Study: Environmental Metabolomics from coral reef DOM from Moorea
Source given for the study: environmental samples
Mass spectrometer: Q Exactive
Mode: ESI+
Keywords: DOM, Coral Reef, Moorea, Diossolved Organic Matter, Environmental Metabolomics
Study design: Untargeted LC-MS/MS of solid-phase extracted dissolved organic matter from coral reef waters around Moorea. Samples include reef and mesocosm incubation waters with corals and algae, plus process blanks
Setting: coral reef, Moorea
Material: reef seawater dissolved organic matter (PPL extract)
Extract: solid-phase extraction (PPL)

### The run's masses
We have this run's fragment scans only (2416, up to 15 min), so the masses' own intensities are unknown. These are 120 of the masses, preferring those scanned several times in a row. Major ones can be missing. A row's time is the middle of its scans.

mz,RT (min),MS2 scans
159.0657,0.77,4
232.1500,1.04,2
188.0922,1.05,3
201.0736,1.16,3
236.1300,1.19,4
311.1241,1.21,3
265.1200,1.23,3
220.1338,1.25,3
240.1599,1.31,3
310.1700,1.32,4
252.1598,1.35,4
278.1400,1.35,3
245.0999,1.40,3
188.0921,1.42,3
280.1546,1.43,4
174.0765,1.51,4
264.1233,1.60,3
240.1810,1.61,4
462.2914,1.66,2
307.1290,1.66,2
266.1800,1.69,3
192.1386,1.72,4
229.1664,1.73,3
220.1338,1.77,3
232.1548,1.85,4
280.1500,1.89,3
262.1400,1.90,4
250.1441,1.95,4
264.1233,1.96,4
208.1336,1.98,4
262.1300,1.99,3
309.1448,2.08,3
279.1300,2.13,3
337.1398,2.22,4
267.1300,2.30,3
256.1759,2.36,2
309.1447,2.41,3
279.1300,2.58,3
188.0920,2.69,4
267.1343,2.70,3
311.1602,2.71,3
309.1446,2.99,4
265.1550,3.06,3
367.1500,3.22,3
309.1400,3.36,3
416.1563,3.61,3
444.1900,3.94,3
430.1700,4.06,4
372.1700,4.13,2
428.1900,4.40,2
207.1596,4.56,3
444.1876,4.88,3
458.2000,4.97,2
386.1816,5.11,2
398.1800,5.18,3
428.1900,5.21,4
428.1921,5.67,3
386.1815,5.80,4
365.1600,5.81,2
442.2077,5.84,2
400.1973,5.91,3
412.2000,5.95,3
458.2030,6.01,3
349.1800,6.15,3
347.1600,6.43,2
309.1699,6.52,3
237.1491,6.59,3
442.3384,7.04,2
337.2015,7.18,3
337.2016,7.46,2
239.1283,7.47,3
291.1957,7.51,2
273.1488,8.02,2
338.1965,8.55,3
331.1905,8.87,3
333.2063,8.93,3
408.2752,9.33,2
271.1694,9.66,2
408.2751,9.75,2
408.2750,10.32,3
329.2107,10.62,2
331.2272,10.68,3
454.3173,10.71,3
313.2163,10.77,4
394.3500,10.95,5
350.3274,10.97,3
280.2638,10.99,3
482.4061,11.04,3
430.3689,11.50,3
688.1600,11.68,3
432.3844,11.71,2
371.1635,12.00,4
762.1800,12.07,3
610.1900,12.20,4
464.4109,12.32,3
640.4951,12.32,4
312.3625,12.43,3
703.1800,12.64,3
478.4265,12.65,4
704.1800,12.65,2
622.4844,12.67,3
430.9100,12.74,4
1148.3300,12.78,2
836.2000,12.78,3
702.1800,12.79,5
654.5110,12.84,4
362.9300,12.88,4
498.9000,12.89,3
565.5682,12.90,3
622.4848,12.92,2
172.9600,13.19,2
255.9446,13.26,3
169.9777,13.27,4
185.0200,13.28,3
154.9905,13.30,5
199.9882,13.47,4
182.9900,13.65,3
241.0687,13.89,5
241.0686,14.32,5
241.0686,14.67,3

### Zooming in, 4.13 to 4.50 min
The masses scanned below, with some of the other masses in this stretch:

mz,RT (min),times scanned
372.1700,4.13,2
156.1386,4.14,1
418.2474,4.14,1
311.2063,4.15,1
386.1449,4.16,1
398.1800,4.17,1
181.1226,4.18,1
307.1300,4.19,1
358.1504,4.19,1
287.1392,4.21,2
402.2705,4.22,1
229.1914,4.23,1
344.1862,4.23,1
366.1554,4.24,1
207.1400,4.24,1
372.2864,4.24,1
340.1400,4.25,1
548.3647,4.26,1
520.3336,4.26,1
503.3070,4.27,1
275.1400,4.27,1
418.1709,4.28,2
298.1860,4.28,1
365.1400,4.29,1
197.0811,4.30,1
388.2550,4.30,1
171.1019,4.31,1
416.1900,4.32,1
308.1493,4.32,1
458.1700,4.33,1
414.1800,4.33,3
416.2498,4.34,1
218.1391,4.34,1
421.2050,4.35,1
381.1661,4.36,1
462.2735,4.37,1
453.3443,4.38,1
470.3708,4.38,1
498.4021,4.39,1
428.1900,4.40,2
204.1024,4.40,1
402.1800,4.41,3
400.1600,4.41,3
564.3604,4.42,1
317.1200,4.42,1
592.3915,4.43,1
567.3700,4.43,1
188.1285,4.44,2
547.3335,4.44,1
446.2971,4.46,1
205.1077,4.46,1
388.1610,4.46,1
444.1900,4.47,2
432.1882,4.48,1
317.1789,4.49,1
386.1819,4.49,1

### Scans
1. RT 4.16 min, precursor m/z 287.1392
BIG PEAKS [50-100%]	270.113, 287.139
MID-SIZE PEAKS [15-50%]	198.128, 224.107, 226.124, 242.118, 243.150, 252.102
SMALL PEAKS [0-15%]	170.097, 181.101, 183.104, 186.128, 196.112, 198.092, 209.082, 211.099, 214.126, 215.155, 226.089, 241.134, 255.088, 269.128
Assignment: Ion C16H19N2O3+, likely [M+H]+ of C16H18N2O3; structure open. Confidence 0.91.
Annotated peaks: 196.112: C14H14N+ loss of C2H5NO3 | 198.092: C13H12NO+ loss of C3H7NO2 | 198.128: C14H16N+ loss of C2H3NO3 | 224.107: C15H14NO+ loss of CH5NO2 | 226.124: C15H16NO+ loss of CH3NO2 | 241.134: C15H17N2O+ loss of CH2O2 | 242.118: C15H16NO2+ loss of CH3NO | 243.150: C15H19N2O+ loss of CO2 | 252.102: C16H14NO2+ loss of H2O + NH3 | 269.128: C16H17N2O2+ loss of H2O | 270.113: C16H16NO3+ loss of NH3 | 287.139: precursor

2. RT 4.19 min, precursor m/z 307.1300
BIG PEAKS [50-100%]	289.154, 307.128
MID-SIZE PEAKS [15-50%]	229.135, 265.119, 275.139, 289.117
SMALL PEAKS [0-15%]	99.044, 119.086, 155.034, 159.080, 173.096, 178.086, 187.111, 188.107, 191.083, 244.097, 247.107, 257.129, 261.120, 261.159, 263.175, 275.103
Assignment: Ion formula probably C15H19N2O5+.

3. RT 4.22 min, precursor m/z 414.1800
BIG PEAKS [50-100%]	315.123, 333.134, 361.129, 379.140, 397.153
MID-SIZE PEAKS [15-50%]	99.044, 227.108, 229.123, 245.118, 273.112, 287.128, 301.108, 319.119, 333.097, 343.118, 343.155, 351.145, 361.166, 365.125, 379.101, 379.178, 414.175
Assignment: Likely metal adduct ion. Confidence 0.74.

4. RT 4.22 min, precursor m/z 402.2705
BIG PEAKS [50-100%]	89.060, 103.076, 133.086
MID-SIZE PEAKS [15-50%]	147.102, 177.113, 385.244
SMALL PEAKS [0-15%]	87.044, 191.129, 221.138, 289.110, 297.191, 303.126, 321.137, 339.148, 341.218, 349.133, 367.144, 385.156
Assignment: [M+NH4]+ of C17H36O9; a weak lead is COCCOCCOCCOCCOCCOCCOCCOCCO or something close to it. Confidence 0.52.
Annotated peaks: 87.044: C4H7O2+ | 89.060: C4H9O2+ | 103.076: C5H11O2+ | 133.086: C6H13O3+ | 147.102: C7H15O3+ | 177.113: C8H17O4+ | 385.244: C17H37O9+ loss of NH3
Structure candidates for C17H36O9 [M+NH4]+, most likely first: COCCOCCOCCOCCOCCOCCOCCOCCO, p=0.35 | something else, p=0.65

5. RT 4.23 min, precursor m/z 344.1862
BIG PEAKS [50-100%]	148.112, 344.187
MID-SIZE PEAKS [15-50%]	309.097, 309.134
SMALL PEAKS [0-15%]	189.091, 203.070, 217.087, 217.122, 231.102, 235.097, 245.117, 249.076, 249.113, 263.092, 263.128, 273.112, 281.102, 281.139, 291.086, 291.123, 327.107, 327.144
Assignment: Ion formula probably C20H26NO4+.

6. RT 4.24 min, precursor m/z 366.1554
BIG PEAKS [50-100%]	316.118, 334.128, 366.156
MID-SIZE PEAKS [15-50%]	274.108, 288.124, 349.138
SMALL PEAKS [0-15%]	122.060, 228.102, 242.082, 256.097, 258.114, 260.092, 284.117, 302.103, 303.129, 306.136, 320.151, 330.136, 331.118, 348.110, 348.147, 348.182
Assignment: Ion C18H24NO7+, likely [M+H]+ of C18H23NO7; structure open. Confidence 0.89.
Annotated peaks: 122.060: C7H8NO+ | 228.102: C14H14NO2+ | 256.097: C15H14NO3+ | 258.114: C15H16NO3+ | 260.092: C14H14NO4+ | 274.108: C15H16NO4+ loss of C3H8O3 | 288.124: C16H18NO4+ loss of C2H6O3 | 302.103: C16H16NO5+ | 316.118: C17H18NO5+ | 320.151: C17H22NO5+ loss of CH2O2 | 331.118: C18H19O6+ loss of H2O + NH3 | 334.128: C17H20NO6+ loss of CH4O | 366.156: precursor

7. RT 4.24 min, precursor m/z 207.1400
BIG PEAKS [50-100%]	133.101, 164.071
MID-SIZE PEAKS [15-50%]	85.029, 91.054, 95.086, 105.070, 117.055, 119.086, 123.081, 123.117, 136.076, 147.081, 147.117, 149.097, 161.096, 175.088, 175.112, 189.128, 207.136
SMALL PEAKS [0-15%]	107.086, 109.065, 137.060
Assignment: Small ions: 149.097 C10H13O+, 147.117 C11H15+, 133.101 C10H13+, 123.117 C9H15+, 123.081 C8H11O+, 119.086 C9H11+, 109.065 C7H9O+, 107.086 C8H11+, 105.070 C8H9+, 95.086 C7H11+, 91.054 C7H7+, 85.029 C4H5O2+. Commonly read as 91.054 (benzyl or tropylium), though other structures fit.

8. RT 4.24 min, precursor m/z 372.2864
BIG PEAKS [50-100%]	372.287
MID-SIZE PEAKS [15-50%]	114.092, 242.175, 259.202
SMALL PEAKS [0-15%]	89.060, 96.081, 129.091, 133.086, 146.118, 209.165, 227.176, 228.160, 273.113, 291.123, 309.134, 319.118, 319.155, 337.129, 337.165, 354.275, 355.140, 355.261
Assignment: Ion C19H38N3O4+, likely [M+H]+ of C19H37N3O4; structure open. Confidence 0.97.
Annotated peaks: 96.081: C6H10N+ | 114.092: C6H12NO+ | 129.091: C7H13O2+ | 146.118: C7H16NO2+ | 209.165: C12H21N2O+ | 227.176: C12H23N2O2+ | 228.160: C12H22NO3+ | 242.175: C13H24NO3+ | 259.202: C13H27N2O3+ | 354.275: C19H36N3O3+ loss of H2O | 355.261: C19H35N2O4+ loss of NH3 | 372.287: precursor
Structure candidates for C19H37N3O4 [M+H]+, most likely first: COC(=O)CCCCCNC(=O)CCCCCNC(=O)CCCCCN (in silico), p=0.16 | something else, p=0.84

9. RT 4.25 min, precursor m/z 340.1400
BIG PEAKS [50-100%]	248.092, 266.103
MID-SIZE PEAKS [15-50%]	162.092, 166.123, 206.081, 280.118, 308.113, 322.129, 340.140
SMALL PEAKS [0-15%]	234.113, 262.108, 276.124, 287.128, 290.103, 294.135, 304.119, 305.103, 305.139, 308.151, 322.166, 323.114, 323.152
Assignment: Ion formula C16H22NO7+; adduct and structure open. Confidence 1.00.
Annotated peaks: 162.092: C10H12NO+ | 166.123: C10H16NO+ | 206.081: C11H12NO3+ | 234.113: C13H16NO3+ | 248.092: C13H14NO4+ loss of C3H8O3 | 262.108: C14H16NO4+ loss of C2H6O3 | 266.103: C13H16NO5+ loss of C3H6O2 | 276.124: C15H18NO4+ loss of CH2O2 + H2O | 280.118: C14H18NO5+ loss of C2H4O2 | 290.103: C15H16NO5+ | 294.135: C15H20NO5+ loss of CH2O2 | 304.119: C16H18NO5+ loss of 2 H2O | 305.103: C16H17O6+ loss of H2O + NH3 | 308.113: C15H18NO6+ loss of CH4O | 322.129: C16H20NO6+ loss of H2O | 323.114: C16H19O7+ loss of NH3 | 340.140: precursor

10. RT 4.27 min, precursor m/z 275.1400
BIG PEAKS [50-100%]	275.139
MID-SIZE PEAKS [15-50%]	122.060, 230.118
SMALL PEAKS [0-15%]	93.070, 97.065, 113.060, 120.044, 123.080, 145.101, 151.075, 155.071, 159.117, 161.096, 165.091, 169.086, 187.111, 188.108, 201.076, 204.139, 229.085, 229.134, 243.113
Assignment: Ion formula C15H19N2O3+; adduct and structure open. A better scan would help confirm this. Confidence 0.95.
Annotated peaks: 93.070: C7H9+ | 97.065: C6H9O+ | 113.060: C6H9O2+ | 120.044: C7H6NO+ | 122.060: C7H8NO+ | 123.080: C8H11O+ | 145.101: C11H13+ | 151.075: C9H11O2+ | 155.071: C8H11O3+ | 159.117: C12H15+ | 161.096: C11H13O+ | 165.091: C10H13O2+ | 169.086: C9H13O3+ | 187.111: C13H15O+ loss of C2H4N2O2 | 188.108: C12H14NO+ loss of C3H5NO2 | 204.139: C13H18NO+ loss of C2HNO2 | 229.134: C14H17N2O+ loss of CH2O2 | 230.118: C14H16NO2+ loss of CH3NO | 243.113: C14H15N2O2+ loss of CH4O | 275.139: precursor

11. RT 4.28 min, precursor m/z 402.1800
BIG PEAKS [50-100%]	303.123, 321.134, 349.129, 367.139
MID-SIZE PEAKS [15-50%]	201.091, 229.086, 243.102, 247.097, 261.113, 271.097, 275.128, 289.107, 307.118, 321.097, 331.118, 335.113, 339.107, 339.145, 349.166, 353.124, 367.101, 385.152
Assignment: Likely calcium adduct ion: CaC17H32NO7+. Confidence 0.85.

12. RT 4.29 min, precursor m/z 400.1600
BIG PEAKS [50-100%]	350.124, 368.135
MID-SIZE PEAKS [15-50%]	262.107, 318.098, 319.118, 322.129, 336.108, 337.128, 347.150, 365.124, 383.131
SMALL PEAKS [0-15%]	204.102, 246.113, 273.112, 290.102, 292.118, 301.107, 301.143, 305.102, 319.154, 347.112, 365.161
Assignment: Ion formula probably C18H26NO9+. Confidence 0.81.
Annotated peaks: 204.102: C12H14NO2+ | 246.113: C14H16NO3+ | 262.107: C14H16NO4+ | 273.112: C16H17O4+ | 290.102: C15H16NO5+ | 292.118: C15H18NO5+ | 301.107: C17H17O5+ | 305.102: C16H17O6+ | 318.098: C16H16NO6+ | 319.118: C17H19O6+ | 322.129: C16H20NO6+ loss of C2H6O3 | 336.108: C16H18NO7+ | 337.128: C17H21O7+ loss of CH5NO2 | 347.112: C18H19O7+ loss of 2 H2O + NH3 | 350.124: C17H20NO7+ | 365.124: C18H21O8+ loss of H2O + NH3 | 368.135: C17H22NO8+ loss of CH4O

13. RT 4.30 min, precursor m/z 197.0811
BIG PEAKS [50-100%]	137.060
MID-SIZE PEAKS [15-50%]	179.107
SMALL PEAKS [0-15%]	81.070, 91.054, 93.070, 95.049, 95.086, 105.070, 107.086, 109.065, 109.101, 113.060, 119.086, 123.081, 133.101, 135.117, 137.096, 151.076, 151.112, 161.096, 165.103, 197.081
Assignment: Ion formula C10H13O4+; adduct and structure open. Confidence 1.00.
Annotated peaks: 81.070: C6H9+ | 91.054: C7H7+ | 93.070: C7H9+ | 95.049: C6H7O+ | 95.086: C7H11+ | 105.070: C8H9+ loss of C2H4O4 | 107.086: C8H11+ loss of C2H2O4 | 109.065: C7H9O+ loss of C3H4O3 | 109.101: C8H13+ loss of C2O4 | 113.060: C6H9O2+ loss of C4H4O2 | 119.086: C9H11+ loss of CH2O4 | 123.081: C8H11O+ loss of C2H2O3 | 137.060: C8H9O2+ loss of C2H4O2 | 151.076: C9H11O2+ loss of CH2O2 | 197.081: precursor

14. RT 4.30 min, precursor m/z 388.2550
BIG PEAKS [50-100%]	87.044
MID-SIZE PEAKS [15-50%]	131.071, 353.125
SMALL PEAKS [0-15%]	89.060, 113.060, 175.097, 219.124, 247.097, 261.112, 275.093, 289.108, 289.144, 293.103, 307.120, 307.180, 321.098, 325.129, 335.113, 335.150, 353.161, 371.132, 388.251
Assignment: Tentatively Octaethylene glycol, OCCOCCOCCOCCOCCOCCOCCOCCO (C16H34O9, [M+NH4]+). Confidence 0.56.
Annotated peaks: 87.044: C4H7O2+ | 89.060: C4H9O2+ | 113.060: C6H9O2+ | 131.071: C6H11O3+ | 175.097: C8H15O4+ | 388.251: precursor
Structure candidates for C16H34O9 [M+NH4]+, most likely first: Octaethylene glycol, OCCOCCOCCOCCOCCOCCOCCOCCO, p=0.56 | something else, p=0.44

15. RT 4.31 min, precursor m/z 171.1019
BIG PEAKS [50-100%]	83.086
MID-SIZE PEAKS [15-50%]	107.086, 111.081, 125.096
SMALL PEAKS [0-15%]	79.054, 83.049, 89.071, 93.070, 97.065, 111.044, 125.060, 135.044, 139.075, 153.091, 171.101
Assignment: Ion formula C9H15O3+; adduct and structure open. Confidence 1.00. Likely class: Lactones.
Annotated peaks: 83.086: C6H11+ loss of C3H4O3 | 93.070: C7H9+ loss of C2H6O3 | 107.086: C8H11+ loss of CH2O2 + H2O | 111.044: C6H7O2+ loss of C3H8O | 111.081: C7H11O+ loss of C2H4O2 | 125.096: C8H13O+ loss of CH2O2 | 153.091: C9H13O2+ loss of H2O | 171.101: precursor

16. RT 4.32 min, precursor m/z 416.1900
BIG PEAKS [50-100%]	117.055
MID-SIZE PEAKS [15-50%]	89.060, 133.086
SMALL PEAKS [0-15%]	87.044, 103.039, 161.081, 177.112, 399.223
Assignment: Ion formula probably C19H30NO9+. Confidence 0.56.
Annotated peaks: 89.060: C4H9O2+ | 117.055: C5H9O3+ | 133.086: C6H13O3+ | 161.081: C7H13O4+ | 177.112: C8H17O4+
Structure candidates for C19H26O9 [M+NH4]+, most likely first: COC(=O)COCCOCCOCCOCCOC(=O)C(=O)c1ccccc1, p=0.31 | something else, p=0.69

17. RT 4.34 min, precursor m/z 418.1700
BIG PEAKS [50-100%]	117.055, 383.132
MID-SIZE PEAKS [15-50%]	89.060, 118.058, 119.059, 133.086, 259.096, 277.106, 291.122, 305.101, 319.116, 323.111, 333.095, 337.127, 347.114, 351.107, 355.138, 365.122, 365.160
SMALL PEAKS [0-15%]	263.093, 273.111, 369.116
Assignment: Ion formula probably C18H28NO10+. This spectrum alone may not be enough to confirm it.

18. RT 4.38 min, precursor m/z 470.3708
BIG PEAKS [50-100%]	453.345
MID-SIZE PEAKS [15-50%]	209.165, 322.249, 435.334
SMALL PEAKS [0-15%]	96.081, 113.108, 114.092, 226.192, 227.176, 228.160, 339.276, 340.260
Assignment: Tentatively O=C1CCCCCNC(=O)CCCCCNC(=O)CCCCCNC(=O)CCCCCN1 (C24H44N4O4, [M+NH4]+). Confidence 0.63.
Annotated peaks: 96.081: C6H10N+ | 114.092: C6H12NO+ | 209.165: C12H21N2O+ | 226.192: C12H24N3O+ | 228.160: C12H22NO3+ | 322.249: C18H32N3O2+ | 435.334: C24H43N4O3+ loss of H2O + NH3 | 453.345: C24H45N4O4+ loss of NH3
Structure candidates for C24H44N4O4 [M+NH4]+, most likely first: O=C1CCCCCNC(=O)CCCCCNC(=O)CCCCCNC(=O)CCCCCN1, p=0.63 | something else, p=0.37

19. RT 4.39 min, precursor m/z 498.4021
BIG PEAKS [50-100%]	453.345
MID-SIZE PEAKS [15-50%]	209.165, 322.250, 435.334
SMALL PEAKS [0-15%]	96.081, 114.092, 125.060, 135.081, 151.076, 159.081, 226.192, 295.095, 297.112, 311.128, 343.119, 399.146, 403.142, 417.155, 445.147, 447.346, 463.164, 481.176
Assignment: Precursor loses C2H7N to 453.345. Small ions: 135.081 C9H11O+, 114.092 C6H12NO+, 96.081 C6H10N+.

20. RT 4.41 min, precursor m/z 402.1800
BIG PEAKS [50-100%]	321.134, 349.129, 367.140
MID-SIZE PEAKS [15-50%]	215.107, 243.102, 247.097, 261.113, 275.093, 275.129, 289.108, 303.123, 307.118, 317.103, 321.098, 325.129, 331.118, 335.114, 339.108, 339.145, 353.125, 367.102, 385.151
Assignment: Likely calcium adduct ion: CaC17H32NO7+. Confidence 0.85.

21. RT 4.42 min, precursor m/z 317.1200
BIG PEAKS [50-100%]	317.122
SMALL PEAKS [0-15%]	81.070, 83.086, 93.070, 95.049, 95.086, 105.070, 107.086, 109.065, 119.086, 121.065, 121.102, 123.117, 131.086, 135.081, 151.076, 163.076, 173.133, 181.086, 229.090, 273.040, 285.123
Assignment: Ion formula probably C12H22NaO8+. Another ion of the same compound would help confirm this. Confidence 0.64.
Annotated peaks: 81.070: C6H9+ | 83.086: C6H11+ | 93.070: C7H9+ | 95.049: C6H7O+ | 95.086: C7H11+ | 105.070: C8H9+ | 107.086: C8H11+ | 109.065: C7H9O+ | 119.086: C9H11+ | 121.065: C8H9O+ | 121.102: C9H13+ | 123.117: C9H15+ | 131.086: C10H11+ | 135.081: C9H11O+ | 151.076: C9H11O2+ | 163.076: C10H11O2+ | 181.086: C10H13O3+ | 317.122: precursor

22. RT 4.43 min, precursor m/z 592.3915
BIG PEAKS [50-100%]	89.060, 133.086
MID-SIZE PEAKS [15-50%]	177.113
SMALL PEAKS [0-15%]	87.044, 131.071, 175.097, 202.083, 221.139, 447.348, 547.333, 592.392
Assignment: Ion C26H58NO13+, likely [M+NH4]+ of C26H54O13; structure open. Confidence 0.77.
Annotated peaks: 87.044: C4H7O2+ | 89.060: C4H9O2+ | 133.086: C6H13O3+ | 177.113: C8H17O4+ | 221.139: C10H21O5+ | 547.333: C24H51O13+ loss of C2H7N | 592.392: precursor
Structure candidates for C26H54O13 [M+NH4]+, most likely first: CCOCCOCCOCCOCCOCCOCCOCCOCCOCCOCCOCCOCCO, p=0.43 | OCCOCCOCCOCCOCCOCCCCOCCOCCOCCOCCOCCOCCO, p=0.05 | something else, p=0.52

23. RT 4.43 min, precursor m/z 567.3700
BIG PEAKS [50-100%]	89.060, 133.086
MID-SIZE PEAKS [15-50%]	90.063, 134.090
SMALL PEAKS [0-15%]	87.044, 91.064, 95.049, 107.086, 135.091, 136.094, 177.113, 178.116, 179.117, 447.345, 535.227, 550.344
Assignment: Precursor loses NH3 to 550.344. Small ions: 133.086 C6H13O3+, 89.060 C4H9O2+, 87.044 C4H7O2+. Commonly read as 133.086 (polyethylene glycol unit), 89.060 (polyethylene glycol unit), though other structures fit.

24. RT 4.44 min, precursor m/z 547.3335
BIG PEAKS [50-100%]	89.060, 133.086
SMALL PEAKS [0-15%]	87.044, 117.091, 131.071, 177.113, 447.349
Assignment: Likely dodecaethylene glycol, OCCOCCOCCOCCOCCOCCOCCOCCOCCOCCOCCOCCO (C24H50O13, [M+H]+). Confidence 0.84.
Annotated peaks: 87.044: C4H7O2+ | 89.060: C4H9O2+ (*CCOCCO) | 133.086: C6H13O3+ (*CCOCCOCCO) | 177.113: C8H17O4+ (*CCOCCOCCOCCO)
Structure candidates for C24H50O13 [M+H]+, most likely first: dodecaethylene glycol, OCCOCCOCCOCCOCCOCCOCCOCCOCCOCCOCCOCCO, p=0.84 | something else, p=0.16

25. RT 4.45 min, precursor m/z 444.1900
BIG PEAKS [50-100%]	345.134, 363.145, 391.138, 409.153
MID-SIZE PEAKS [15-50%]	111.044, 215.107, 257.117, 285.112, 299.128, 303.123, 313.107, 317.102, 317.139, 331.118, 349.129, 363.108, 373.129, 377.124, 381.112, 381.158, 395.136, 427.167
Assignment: Ion C20H30NO10+, likely [M+NH4]+ of C20H26O10; structure open. Confidence 0.92.
Annotated peaks: 111.044: C6H7O2+ | 215.107: C14H15O2+ | 285.112: C17H17O4+ | 299.128: C18H19O4+ | 303.123: C17H19O5+ | 313.107: C18H17O5+ | 317.102: C17H17O6+ | 317.139: C18H21O5+ | 331.118: C18H19O6+ | 345.134: C19H21O6+ | 349.129: C18H21O7+ | 363.108: C18H19O8+ | 363.145: C19H23O7+ | 373.129: C20H21O7+ | 377.124: C19H21O8+ | 391.138: C20H23O8+ loss of 2 H2O + NH3 | 395.136: C19H23O9+

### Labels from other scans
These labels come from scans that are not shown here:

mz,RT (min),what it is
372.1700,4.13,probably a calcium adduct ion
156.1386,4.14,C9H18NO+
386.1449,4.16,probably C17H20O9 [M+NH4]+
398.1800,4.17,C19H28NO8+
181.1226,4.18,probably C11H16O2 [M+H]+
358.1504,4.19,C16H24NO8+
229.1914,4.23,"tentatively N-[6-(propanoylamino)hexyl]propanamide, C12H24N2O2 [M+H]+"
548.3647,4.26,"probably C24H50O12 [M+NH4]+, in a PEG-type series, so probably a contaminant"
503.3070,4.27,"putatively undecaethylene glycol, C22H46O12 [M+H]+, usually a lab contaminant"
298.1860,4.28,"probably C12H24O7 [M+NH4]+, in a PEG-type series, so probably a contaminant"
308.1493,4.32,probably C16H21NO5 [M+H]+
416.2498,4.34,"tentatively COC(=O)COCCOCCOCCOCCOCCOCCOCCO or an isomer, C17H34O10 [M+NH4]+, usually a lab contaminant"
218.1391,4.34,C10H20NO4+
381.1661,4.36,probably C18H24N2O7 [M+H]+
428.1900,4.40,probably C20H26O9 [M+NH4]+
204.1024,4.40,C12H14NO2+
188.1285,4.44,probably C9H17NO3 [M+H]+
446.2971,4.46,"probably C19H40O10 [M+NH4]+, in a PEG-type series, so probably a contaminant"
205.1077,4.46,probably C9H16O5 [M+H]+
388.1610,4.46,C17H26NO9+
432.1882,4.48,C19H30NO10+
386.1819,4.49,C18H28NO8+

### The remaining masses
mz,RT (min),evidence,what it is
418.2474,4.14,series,"likely an ethoxylated polymer, in a series 44.026 Da apart in neutral mass"
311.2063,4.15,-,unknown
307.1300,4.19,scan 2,tentatively C15H19N2O5+
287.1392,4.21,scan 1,probably C16H18N2O3 [M+H]+
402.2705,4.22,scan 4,"tentatively COCCOCCOCCOCCOCCOCCOCCOCCO or an isomer, C17H36O9 [M+NH4]+, usually a lab contaminant"
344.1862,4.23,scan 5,tentatively C20H26NO4+
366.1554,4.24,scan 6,probably C18H23NO7 [M+H]+
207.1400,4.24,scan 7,unknown
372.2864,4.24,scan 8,probably C19H37N3O4 [M+H]+
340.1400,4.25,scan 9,C16H22NO7+
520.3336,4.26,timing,"probably [M+NH4]+ of the molecule that gives 503.3070 (putatively undecaethylene glycol), usually a lab contaminant"
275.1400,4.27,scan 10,probably C15H19N2O3+
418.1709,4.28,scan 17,tentatively C18H28NO10+
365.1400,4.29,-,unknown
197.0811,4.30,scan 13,C10H13O4+
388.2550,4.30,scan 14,"tentatively Octaethylene glycol, C16H34O9 [M+NH4]+, usually a lab contaminant"
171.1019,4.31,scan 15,C9H15O3+
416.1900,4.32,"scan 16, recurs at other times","tentatively C19H30NO9+ (perhaps background, or a peak's tail)"
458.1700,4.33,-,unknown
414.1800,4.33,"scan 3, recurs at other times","probably a metal adduct ion (perhaps background, or a peak's tail)"
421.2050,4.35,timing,"probably [M+Na]+ of the molecule that gives 416.2498 (tentatively COC(=O)COCCOCCOCCOCCOCCOCCOCCO or an isomer), usually a lab contaminant"
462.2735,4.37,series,"likely an ethoxylated polymer, in a series 44.026 Da apart in neutral mass"
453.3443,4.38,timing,"probably [M+H]+ of the molecule that gives 470.3708 (tentatively O=C1CCCCCNC(=O)CCCCCNC(=O)CCCCCNC(=O)CCCCCN1), usually a lab contaminant"
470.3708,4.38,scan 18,"tentatively O=C1CCCCCNC(=O)CCCCCNC(=O)CCCCCNC(=O)CCCCCN1, C24H44N4O4 [M+NH4]+, usually a lab contaminant"
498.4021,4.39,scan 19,unknown
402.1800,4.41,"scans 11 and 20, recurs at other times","probably a calcium adduct ion (perhaps background, or a peak's tail)"
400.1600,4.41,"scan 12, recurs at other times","tentatively C18H26NO9+ (perhaps background, or a peak's tail)"
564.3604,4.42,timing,"probably [M+NH4]+ of the molecule that gives 547.3335 (likely dodecaethylene glycol), usually a lab contaminant"
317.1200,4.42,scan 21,tentatively C12H22NaO8+
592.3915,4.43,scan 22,"probably C26H54O13 [M+NH4]+, in a PEG-type series, so probably a contaminant"
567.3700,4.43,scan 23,unknown
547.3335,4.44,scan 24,"likely dodecaethylene glycol, C24H50O13 [M+H]+, usually a lab contaminant"
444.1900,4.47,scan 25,probably C20H26O10 [M+NH4]+
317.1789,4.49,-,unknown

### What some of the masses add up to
- At 4.27 min, 2 masses probably come from one molecule, putatively undecaethylene glycol (C22H46O12), usually a lab contaminant: 503.3070 [M+H]+ and 520.3336 [M+NH4]+.
- At 4.34 min, 2 masses probably come from one molecule, tentatively COC(=O)COCCOCCOCCOCCOCCOCCOCCO or an isomer (C17H34O10), usually a lab contaminant: 416.2498 [M+NH4]+ and 421.2050 [M+Na]+.
- At 4.38 min, 2 masses probably come from one molecule, tentatively O=C1CCCCCNC(=O)CCCCCNC(=O)CCCCCNC(=O)CCCCCN1 (C24H44N4O4), usually a lab contaminant: 470.3708 [M+NH4]+ and 453.3443 [M+H]+.
- At 4.44 min, 2 masses probably come from one molecule, likely dodecaethylene glycol (C24H50O13), usually a lab contaminant: 547.3335 [M+H]+ and 564.3604 [M+NH4]+.